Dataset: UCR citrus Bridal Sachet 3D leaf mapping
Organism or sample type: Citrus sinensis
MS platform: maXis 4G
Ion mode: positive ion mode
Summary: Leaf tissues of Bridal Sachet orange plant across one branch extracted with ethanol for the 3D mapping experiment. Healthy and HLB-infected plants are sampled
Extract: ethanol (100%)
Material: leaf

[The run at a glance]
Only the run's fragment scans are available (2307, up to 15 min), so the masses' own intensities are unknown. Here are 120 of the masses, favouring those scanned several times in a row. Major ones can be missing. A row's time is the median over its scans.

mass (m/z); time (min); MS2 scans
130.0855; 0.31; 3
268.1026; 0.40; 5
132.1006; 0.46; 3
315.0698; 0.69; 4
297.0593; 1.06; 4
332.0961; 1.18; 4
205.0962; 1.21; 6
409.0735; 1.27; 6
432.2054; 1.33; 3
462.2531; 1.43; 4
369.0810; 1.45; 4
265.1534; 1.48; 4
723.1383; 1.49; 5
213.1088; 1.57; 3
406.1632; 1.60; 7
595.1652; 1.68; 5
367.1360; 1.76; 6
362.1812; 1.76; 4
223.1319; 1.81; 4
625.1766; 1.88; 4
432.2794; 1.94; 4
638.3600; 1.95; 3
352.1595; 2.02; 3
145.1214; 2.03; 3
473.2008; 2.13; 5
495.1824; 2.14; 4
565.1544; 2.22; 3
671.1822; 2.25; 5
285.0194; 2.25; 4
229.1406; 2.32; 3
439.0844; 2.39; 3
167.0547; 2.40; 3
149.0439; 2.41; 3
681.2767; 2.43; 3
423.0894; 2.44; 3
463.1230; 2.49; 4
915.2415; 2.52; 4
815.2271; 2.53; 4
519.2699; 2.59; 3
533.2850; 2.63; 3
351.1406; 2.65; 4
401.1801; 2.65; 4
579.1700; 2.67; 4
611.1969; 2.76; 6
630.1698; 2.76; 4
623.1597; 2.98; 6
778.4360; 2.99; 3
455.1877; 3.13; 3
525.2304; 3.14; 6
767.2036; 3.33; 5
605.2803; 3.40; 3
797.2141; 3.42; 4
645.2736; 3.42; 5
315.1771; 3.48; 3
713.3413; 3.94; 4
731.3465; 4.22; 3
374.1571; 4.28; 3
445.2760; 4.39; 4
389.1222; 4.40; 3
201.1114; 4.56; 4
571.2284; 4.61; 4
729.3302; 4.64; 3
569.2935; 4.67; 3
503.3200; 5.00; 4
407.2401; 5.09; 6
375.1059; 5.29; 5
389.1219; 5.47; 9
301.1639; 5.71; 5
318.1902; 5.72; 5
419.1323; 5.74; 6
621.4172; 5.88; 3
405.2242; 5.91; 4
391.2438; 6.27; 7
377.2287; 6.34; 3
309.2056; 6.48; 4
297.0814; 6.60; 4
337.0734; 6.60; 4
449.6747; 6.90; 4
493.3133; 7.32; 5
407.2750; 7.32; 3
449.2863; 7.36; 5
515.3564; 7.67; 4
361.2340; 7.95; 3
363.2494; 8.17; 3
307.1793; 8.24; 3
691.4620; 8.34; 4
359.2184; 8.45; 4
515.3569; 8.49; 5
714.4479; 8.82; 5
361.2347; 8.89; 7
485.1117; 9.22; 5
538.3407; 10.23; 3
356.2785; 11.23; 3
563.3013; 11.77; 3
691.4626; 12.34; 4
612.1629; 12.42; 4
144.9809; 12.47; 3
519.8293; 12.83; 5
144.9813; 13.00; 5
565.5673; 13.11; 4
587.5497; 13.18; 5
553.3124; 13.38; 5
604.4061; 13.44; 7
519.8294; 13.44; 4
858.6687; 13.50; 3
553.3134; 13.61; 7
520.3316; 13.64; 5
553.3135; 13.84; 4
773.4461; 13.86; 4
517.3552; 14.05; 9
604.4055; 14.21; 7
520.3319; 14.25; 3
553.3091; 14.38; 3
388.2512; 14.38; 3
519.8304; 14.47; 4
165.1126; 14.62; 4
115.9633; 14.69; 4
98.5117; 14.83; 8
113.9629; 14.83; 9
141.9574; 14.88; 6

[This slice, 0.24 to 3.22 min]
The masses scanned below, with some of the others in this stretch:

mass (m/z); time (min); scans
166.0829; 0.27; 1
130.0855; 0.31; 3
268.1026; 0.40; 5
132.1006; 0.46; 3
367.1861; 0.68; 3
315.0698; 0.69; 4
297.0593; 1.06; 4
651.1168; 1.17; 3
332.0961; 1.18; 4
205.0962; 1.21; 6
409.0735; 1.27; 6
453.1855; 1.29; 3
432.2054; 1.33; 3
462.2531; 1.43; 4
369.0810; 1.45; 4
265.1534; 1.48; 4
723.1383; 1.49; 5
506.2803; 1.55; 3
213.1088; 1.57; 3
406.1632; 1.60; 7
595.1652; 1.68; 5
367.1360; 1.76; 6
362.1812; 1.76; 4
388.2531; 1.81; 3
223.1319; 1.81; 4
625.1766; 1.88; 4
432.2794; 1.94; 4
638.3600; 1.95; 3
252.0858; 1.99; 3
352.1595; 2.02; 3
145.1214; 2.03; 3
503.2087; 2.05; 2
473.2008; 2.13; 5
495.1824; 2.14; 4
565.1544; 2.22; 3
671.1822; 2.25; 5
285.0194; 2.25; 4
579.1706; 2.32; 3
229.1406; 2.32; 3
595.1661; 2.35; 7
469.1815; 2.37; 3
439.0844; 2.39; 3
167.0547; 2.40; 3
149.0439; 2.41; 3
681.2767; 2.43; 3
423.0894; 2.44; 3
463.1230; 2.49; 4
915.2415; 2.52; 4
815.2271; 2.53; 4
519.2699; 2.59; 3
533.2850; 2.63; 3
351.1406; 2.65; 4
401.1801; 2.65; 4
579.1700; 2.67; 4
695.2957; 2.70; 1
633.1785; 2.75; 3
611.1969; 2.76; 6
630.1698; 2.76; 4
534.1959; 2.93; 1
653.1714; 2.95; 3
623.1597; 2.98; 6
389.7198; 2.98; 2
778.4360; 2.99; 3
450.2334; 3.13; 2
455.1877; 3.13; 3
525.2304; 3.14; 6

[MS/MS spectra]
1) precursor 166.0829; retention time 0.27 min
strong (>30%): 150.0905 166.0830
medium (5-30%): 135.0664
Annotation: Ion formula probably C7H13NNaO2+. Another ion of the same compound would help confirm this.

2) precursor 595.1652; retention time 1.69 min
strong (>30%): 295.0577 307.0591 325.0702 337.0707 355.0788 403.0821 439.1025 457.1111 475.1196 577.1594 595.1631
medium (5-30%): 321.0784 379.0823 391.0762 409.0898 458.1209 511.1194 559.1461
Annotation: Vicenin 2, C27H30O15, [M+H]+, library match (level 2). SMILES C1(O)C(CO)OC(c2c(O)c(C3OC(CO)C(O)C(O)C3O)c3oc(-c4ccc(O)cc4)cc(=O)c3c2O)C(O)C1O.
Annotated peaks:
  595.1631 precursor
  559.1461 C27H27O13+
  511.1194 C26H23O11+
  475.1196 C23H23O11+
  457.1111 C23H21O10+
  439.1025 C16H23O14+
  403.0821 C16H19O12+
  379.0823 C14H19O12+
  355.0788 C19H15O7+
  337.0707 C19H13O6+
  325.0702 C18H13O6+
  321.0784 C12H17O10+
  307.0591 C18H11O5+
  295.0577 C17H11O5+

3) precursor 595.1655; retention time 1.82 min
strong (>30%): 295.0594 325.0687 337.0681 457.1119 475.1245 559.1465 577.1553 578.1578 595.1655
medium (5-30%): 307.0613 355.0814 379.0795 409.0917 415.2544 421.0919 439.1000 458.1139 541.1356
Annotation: Neutral formula C27H30O15 ([M+H]+); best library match Vicenin 2, SMILES O=c1cc(-c2ccc(O)cc2)oc2c(C3OC(CO)C(O)C(O)C3O)c(O)c(C3OC(CO)C(O)C(O)C3O)c(O)c12.
Annotated peaks:
  595.1655 precursor
  577.1553 C27H29O14+
  559.1465 C27H27O13+
  541.1356 C27H25O12+
  475.1245 C23H23O11+
  457.1119 C23H21O10+
  355.0814 C19H15O7+
  337.0681 C19H13O6+
  325.0687 C18H13O6+
  307.0613 C18H11O5+
  295.0594 C17H11O5+

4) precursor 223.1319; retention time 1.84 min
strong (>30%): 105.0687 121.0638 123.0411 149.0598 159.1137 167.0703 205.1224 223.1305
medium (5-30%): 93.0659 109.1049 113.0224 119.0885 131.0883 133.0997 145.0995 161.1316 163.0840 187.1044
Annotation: Ion formula C13H19O3+; adduct and structure open.
Annotated peaks:
  223.1305 precursor
  205.1224 C13H17O2+
  167.0703 C9H11O3+
  161.1316 C12H17+
  149.0598 C9H9O2+
  145.0995 C11H13+
  133.0997 C10H13+
  121.0638 C8H9O+
  113.0224 C5H5O3+
  105.0687 C8H9+

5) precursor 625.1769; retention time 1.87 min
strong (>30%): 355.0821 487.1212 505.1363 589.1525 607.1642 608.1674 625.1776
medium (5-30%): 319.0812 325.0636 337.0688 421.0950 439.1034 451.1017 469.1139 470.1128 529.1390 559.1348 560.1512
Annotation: Ion formula C28H33O16+; adduct and structure open.
Annotated peaks:
  625.1776 precursor
  607.1642 C28H31O15+
  589.1525 C28H29O14+
  505.1363 C24H25O12+
  487.1212 C24H23O11+
  469.1139 C17H25O15+
  439.1034 C16H23O14+
  421.0950 C16H21O13+
  355.0821 C19H15O7+
  337.0688 C19H13O6+
  319.0812 C16H15O7+

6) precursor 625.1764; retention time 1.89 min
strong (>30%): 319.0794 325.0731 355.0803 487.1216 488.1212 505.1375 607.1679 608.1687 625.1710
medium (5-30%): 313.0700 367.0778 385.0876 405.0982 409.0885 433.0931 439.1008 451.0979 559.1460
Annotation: Ion formula C28H33O16+; adduct and structure open.
Annotated peaks:
  625.1710 precursor
  607.1679 C28H31O15+
  559.1460 C27H27O13+
  487.1216 C24H23O11+
  433.0931 C17H21O13+
  405.0982 C16H21O12+
  385.0876 C20H17O8+
  367.0778 C20H15O7+
  355.0803 C19H15O7+
  325.0731 C11H17O11+
  319.0794 C16H15O7+
  313.0700 C17H13O6+

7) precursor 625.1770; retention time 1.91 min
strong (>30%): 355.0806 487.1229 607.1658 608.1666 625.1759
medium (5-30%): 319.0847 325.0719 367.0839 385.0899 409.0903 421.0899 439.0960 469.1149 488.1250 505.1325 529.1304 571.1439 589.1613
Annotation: Ion formula C28H33O16+; adduct and structure open.
Annotated peaks:
  625.1759 precursor
  607.1658 C28H31O15+
  571.1439 C28H27O13+
  529.1304 C26H25O12+
  505.1325 C24H25O12+
  469.1149 C17H25O15+
  385.0899 C20H17O8+
  367.0839 C13H19O12+
  355.0806 C19H15O7+
  325.0719 C18H13O6+
  319.0847 C9H19O12+

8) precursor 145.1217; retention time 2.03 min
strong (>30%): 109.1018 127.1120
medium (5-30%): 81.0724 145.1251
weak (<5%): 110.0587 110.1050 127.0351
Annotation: Ion C8H17O2+, likely [M+H]+ of C8H16O2; structure open.
Structure candidates for C8H16O2 [M+H]+, most likely first:
  Tetrahydro-2,5-dimethyl-2H-pyranmethanol, CC1CCC(C)(CO)OC1 (0.13)
  none of these (0.87)
Annotated peaks:
  127.1120 C8H15O+
  109.1018 C8H13+

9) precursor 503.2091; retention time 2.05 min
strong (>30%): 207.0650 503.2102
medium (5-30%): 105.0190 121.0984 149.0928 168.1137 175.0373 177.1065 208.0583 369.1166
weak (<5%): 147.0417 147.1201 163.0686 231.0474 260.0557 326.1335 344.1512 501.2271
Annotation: Ion formula C21H36NaO12+; adduct and structure open. Another ion of the same compound would help confirm this.
Annotated peaks:
  503.2102 precursor
  369.1166 C15H22NaO9+
  207.0650 C11H11O4+
  149.0928 C8H14NaO+
  147.0417 C7H8NaO2+
  105.0190 C3H5O4+

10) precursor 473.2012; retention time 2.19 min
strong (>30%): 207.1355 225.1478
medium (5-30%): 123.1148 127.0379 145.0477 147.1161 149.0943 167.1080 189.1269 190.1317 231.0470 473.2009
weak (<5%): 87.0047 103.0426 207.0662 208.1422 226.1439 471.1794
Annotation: Ion C22H33O11+, likely [M+H]+ of C22H32O11; structure open.
Annotated peaks:
  473.2009 precursor
  231.0470 C9H11O7+
  225.1478 C13H21O3+
  207.1355 C13H19O2+
  207.0662 C11H11O4+
  189.1269 C13H17O+
  149.0943 C10H13O+
  147.1161 C11H15+
  145.0477 C6H9O4+
  127.0379 C6H7O3+
  123.1148 C9H15+

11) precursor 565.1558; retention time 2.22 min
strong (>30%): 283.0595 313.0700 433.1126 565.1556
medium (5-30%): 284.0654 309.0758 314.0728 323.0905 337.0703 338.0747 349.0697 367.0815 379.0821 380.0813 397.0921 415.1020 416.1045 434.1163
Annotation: Ion formula C26H29O14+; adduct and structure open. Likely class: Flavonoids.
Annotated peaks:
  565.1556 precursor
  433.1126 C21H21O10+
  415.1020 C21H19O9+
  397.0921 C21H17O8+
  379.0821 C14H19O12+
  367.0815 C20H15O7+
  337.0703 C19H13O6+
  323.0905 C19H15O5+
  313.0700 C17H13O6+
  309.0758 C18H13O5+
  283.0595 C16H11O5+

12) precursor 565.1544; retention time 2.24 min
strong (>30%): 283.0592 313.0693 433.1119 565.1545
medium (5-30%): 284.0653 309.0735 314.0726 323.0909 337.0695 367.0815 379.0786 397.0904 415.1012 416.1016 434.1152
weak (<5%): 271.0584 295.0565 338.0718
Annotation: Ion formula C26H29O14+; adduct and structure open. Likely class: Flavonoids.
Annotated peaks:
  565.1545 precursor
  433.1119 C21H21O10+
  415.1012 C21H19O9+
  397.0904 C21H17O8+
  367.0815 C20H15O7+
  337.0695 C19H13O6+
  323.0909 C19H15O5+
  313.0693 C17H13O6+
  309.0735 C18H13O5+
  295.0565 C17H11O5+
  283.0592 C16H11O5+
  271.0584 C15H11O5+

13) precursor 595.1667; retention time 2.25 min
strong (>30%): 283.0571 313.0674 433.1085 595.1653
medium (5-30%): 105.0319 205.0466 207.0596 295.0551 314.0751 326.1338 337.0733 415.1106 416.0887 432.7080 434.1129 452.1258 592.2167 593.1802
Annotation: Ion formula C27H31O15+; adduct and structure open.
Annotated peaks:
  595.1653 precursor
  433.1085 C21H21O10+
  415.1106 C14H23O14+
  337.0733 C12H17O11+
  313.0674 C17H13O6+
  283.0571 C16H11O5+
  105.0319 C7H5O+

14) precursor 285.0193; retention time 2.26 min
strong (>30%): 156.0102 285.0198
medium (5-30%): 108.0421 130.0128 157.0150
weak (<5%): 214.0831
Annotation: C10H9ClN4O2S, [M+H]+: Sulfachloropyridazine or an isomer (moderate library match). Nc1ccc(S(=O)(=O)Nc2ccc(Cl)nn2)cc1 The isomer Sulfaclozine (Nc1ccc(S(=O)(=O)Nc2cncc(Cl)n2)cc1) fits about as well. Compound class: Benzenoids / Benzene and substituted derivatives.
Annotated peaks:
  285.0198 precursor
  156.0102 C6H6NO2S+

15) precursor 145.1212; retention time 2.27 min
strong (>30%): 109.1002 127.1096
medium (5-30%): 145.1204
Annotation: Ion C8H17O2+, likely [M+H]+ of C8H16O2; structure open.
Annotated peaks:
  145.1204 precursor
  109.1002 C8H13+

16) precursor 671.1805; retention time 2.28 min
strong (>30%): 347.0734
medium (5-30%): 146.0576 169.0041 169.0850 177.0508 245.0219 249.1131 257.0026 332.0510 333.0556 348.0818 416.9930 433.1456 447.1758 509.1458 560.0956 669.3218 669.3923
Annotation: Ion C29H35O18+, likely [M+H]+ of C29H34O18; structure open.
Annotated peaks:
  447.1758 C27H27O6+
  433.1456 C22H25O9+
  416.9930 C14H9O15+
  347.0734 C17H15O8+
  249.1131 C14H17O4+
  169.0850 C9H13O3+

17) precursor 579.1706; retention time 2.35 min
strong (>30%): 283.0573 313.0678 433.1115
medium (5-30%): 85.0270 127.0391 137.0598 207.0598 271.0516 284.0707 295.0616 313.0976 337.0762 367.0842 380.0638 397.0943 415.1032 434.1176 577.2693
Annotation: Vitexin-2''-O-rhamnoside, CC1OC(OC2C(c3c(O)cc(O)c4c(=O)cc(-c5ccc(O)cc5)oc34)OC(CO)C(O)C2O)C(O)C(O)C1O or a close isomer (C27H30O14, [M+H]+).
Structure candidates for C27H30O14 [M+H]+, most likely first:
  Vitexin-2''-O-rhamnoside, CC1OC(OC2C(c3c(O)cc(O)c4c(=O)cc(-c5ccc(O)cc5)oc34)OC(CO)C(O)C2O)C(O)C(O)C1O (0.16)
  isovitexin 2''-O-rhamnoside, CC1OC(OC2C(c3c(O)cc4oc(-c5ccc(O)cc5)cc(=O)c4c3O)OC(CO)C(O)C2O)C(O)C(O)C1O (0.06)
  CC1OC(Oc2ccccc2-c2cc(=O)c3c(O)cc(O)c(C4OC(CO)C(O)C(O)C4O)c3o2)C(O)C(O)C1O (0.03)
  none of these (0.75)
Annotated peaks:
  433.1115 C21H21O10+
  397.0943 C14H21O13+
  367.0842 C13H19O12+
  337.0762 C12H17O11+
  313.0976 C25H13+
  313.0678 C17H13O6+
  295.0616 C17H11O5+
  283.0573 C16H11O5+
  137.0598 C8H9O2+
  127.0391 C6H7O3+
  85.0270 C4H5O2+

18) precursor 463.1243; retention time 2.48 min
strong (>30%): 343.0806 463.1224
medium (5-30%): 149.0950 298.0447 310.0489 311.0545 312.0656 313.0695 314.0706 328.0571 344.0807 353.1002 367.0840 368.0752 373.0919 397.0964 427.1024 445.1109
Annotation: Ion formula C22H23O11+; adduct and structure open. Likely class: Flavonoids.
Annotated peaks:
  463.1224 precursor
  445.1109 C22H21O10+
  427.1024 C22H19O9+
  373.0919 C19H17O8+
  353.1002 C20H17O6+
  343.0806 C18H15O7+
  313.0695 C17H13O6+
  311.0545 C17H11O6+
  149.0950 C10H13O+

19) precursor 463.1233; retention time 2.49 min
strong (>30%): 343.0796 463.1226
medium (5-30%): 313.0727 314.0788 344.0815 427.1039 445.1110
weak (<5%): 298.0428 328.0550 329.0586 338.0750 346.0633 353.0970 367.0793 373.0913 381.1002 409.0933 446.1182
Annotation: Ion formula C22H23O11+; adduct and structure open. Likely class: Flavonoids.
Annotated peaks:
  463.1226 precursor
  445.1110 C22H21O10+
  427.1039 C22H19O9+
  409.0933 C22H17O8+
  373.0913 C19H17O8+
  367.0793 C20H15O7+
  343.0796 C18H15O7+
  313.0727 C10H17O11+

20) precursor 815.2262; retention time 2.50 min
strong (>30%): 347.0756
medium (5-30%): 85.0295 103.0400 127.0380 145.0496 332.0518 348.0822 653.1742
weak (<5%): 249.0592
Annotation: Ion C35H43O22+, likely [M+H]+ of C35H42O22; structure open.
Structure candidates for C35H42O22 [M+H]+, most likely first:
  COc1cc(-c2oc3c(OC)c(O)cc(O)c3c(=O)c2OC2OC(COC(=O)CC(C)(O)CC(=O)OC3OC(CO)C(O)C(O)C3O)C(O)C(O)C2O)ccc1O (0.16)
  none of these (0.84)
Annotated peaks:
  347.0756 C17H15O8+
  249.0592 C9H13O8+
  145.0496 C6H9O4+
  127.0380 C6H7O3+
  103.0400 C4H7O3+
  85.0295 C4H5O2+

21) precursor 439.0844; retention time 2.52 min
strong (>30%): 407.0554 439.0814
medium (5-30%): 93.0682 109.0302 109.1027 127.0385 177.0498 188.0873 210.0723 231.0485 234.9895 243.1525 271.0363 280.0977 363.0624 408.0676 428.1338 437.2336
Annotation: C18H25ClKN2O4S+ fits the precursor's mass; [M+K]+ of C18H25ClN2O4S. Structure not assigned.
Annotated peaks:
  439.0814 precursor
  407.0554 C17H21ClKN2O3S+
  280.0977 C14H18NO3S+
  231.0485 C13H11O2S+
  177.0498 C8H14ClS+
  127.0385 C6H7O3+
  109.0302 C3H9O2S+
  93.0682 C7H9+

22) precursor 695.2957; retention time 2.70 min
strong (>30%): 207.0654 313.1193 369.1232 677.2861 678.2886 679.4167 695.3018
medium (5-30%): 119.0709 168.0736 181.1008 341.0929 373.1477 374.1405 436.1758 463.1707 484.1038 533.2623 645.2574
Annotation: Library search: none. Tentative formulas, best first: C37H44FN2O10+, score 0.75; C40H43N2O9+, score 0.14. The first would be C37H43FN2O10 as [M+H]+. If C37H44FN2O10+: assigned ions: 677.2861 C37H42FN2O9+, 645.2574 C36H38FN2O8+, 484.1038 C24H19FNO9+, 119.0709 C5H11O3+. Neutral losses: H2O to 677.2861.

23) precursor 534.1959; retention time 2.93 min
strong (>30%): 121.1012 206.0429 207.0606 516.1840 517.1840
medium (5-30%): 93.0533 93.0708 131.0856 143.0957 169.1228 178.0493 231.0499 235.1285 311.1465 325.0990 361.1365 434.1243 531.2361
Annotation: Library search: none. Tentative formulas, best first: C21H32N3O13+, score 0.13. Neutral losses: H2O to 516.1840. Fragments with one fitting formula: 131.0856 C10H11+, 121.1012 C9H13+, 93.0708 C7H9+, 93.0533 C3H9O3+.

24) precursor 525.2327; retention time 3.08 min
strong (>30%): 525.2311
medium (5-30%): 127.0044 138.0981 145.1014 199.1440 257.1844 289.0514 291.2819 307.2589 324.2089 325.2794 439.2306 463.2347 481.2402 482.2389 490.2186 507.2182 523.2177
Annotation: Ion formula probably C24H38NaO11+. This scan alone may not settle the call.

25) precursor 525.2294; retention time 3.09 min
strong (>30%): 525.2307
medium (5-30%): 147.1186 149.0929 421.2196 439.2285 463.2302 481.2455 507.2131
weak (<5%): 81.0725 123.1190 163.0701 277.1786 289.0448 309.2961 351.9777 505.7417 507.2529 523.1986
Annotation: Ion formula probably C24H38NaO11+.

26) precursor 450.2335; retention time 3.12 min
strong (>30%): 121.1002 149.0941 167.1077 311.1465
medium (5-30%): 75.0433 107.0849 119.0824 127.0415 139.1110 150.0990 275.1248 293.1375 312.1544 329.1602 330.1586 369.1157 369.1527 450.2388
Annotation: Ion C20H36NO10+, likely [M+NH4]+ of C20H32O10; structure open.
Structure candidates for C20H32O10 [M+NH4]+, most likely first:
  C=CC(C)(O)CCC=C(C)C(=O)OCC1OC(OC(C)(C)C(=O)O)C(O)C(O)C1O (0.20)
  none of these (0.80)
Annotated peaks:
  369.1527 C18H25O8+
  329.1602 C16H25O7+
  167.1077 C10H15O2+
  149.0941 C10H13O+
  139.1110 C9H15O+
  121.1002 C9H13+
  107.0849 C8H11+
  75.0433 C3H7O2+

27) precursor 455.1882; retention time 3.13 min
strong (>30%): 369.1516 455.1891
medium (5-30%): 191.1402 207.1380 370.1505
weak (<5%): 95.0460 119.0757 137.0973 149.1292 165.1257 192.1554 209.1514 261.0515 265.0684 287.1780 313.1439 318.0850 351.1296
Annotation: Appears at about the same time as scan 26, and the two masses fit one molecule, C20H32O10, as [M+NH4]+ there and [M+Na]+ here. So this ion is probably C20H32NaO10+.
Annotated peaks:
  455.1891 precursor
  351.1296 C14H23O10+
  313.1439 C19H21O4+
  265.0684 C11H14NaO6+
  207.1380 C13H19O2+
  191.1402 C11H20NaO+
  95.0460 C4H8NaO+

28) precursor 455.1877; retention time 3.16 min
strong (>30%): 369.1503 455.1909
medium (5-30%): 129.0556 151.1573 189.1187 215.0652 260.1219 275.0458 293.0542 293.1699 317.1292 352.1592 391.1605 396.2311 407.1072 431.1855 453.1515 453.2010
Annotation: Appears at about the same time as scan 26, and the two masses fit one molecule, C20H32O10, as [M+NH4]+ there and [M+Na]+ here. That would make the ion C20H32NaO10+.

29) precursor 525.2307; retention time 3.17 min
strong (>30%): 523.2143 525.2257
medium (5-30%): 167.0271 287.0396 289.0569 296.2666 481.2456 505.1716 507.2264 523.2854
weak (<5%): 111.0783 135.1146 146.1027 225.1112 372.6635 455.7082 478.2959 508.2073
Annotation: Ion formula probably C24H38NaO11+. This scan alone may not settle the call.

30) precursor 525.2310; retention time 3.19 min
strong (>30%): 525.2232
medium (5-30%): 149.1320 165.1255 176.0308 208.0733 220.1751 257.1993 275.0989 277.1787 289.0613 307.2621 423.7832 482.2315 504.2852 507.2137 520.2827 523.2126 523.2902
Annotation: Ion formula probably C24H38NaO11+. This scan alone may not settle the call.
Annotated peaks:
  525.2232 precursor
  507.2137 C24H36NaO10+
  275.0989 C8H19O10+
  149.1320 C11H17+

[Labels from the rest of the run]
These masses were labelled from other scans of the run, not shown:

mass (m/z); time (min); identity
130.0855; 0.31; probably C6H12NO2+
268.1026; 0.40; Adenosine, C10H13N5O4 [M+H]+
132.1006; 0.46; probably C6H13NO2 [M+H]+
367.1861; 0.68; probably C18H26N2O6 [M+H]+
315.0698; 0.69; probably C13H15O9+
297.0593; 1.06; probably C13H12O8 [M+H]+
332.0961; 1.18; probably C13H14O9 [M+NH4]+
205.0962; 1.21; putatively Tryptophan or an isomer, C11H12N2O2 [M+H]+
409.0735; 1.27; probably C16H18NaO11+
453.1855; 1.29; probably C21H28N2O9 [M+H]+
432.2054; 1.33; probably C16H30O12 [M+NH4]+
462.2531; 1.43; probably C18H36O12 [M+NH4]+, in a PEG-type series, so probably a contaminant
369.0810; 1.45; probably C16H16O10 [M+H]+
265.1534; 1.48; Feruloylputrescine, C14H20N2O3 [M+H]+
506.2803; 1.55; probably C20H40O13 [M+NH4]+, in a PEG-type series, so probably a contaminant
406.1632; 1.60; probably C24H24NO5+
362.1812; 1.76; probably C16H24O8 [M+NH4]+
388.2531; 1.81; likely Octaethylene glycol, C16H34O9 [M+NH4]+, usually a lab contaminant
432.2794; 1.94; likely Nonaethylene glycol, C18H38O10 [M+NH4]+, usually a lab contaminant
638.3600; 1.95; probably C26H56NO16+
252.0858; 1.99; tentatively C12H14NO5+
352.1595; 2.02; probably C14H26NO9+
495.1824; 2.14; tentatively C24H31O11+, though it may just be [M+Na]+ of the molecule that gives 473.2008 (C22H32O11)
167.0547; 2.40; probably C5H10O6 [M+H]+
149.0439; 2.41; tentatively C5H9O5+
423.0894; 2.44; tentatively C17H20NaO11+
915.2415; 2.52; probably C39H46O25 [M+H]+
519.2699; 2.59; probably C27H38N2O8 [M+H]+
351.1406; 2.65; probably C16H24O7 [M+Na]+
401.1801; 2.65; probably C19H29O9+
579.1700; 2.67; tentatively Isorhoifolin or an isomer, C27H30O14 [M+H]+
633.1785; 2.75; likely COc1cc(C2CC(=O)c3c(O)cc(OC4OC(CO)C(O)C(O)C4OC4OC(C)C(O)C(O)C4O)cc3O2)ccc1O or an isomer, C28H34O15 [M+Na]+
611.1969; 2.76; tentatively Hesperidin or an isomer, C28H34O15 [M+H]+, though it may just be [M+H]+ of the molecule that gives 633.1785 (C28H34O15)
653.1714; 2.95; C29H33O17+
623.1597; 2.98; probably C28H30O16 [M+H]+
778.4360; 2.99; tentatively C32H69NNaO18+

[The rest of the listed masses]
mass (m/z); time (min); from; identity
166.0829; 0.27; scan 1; tentatively C7H13NNaO2+
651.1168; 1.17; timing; probably [2M+Na]+ of the molecule that gives 332.0961 (C13H14O9)
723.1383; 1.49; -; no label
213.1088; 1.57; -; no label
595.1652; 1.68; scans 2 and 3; putatively Vicenin 2, C27H30O15 [M+H]+
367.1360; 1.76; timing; probably [M+Na]+ of the molecule that gives 362.1812 (C16H24O8)
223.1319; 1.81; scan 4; C13H19O3+
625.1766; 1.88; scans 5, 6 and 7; C28H33O16+
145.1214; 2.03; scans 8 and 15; probably C8H16O2 [M+H]+
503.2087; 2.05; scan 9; probably C21H36NaO12+
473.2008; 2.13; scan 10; probably C22H32O11 [M+H]+
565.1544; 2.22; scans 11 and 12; C26H29O14+
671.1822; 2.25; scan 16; probably C29H34O18 [M+H]+
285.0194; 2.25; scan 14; tentatively Sulfachloropyridazine or an isomer, C10H9ClN4O2S [M+H]+, often an added standard
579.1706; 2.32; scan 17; Vitexin-2''-O-rhamnoside or an isomer, C27H30O14 [M+H]+
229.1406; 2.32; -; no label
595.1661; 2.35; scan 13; C27H31O15+
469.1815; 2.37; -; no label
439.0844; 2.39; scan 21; probably C18H25ClN2O4S [M+K]+
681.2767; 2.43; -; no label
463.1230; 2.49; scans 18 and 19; C22H23O11+
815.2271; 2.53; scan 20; probably C35H42O22 [M+H]+
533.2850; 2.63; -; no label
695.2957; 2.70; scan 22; no label
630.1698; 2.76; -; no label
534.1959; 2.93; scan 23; no label
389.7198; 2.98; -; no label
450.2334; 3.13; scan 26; probably C20H32O10 [M+NH4]+
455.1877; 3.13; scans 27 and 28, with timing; probably [M+Na]+ of the molecule that gives 450.2334 (C20H32O10)
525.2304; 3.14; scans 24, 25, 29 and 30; tentatively C24H38NaO11+

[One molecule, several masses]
- At 1.18 min, 2 masses probably come from one molecule, C13H14O9: 332.0961 [M+NH4]+ and 651.1168 [2M+Na]+.
- At 1.76 min, 2 masses probably come from one molecule, C16H24O8: 362.1812 [M+NH4]+ and 367.1360 [M+Na]+.
- At 3.13 min, 2 masses probably come from one molecule, C20H32O10: 450.2334 [M+NH4]+ and 455.1877 [M+Na]+.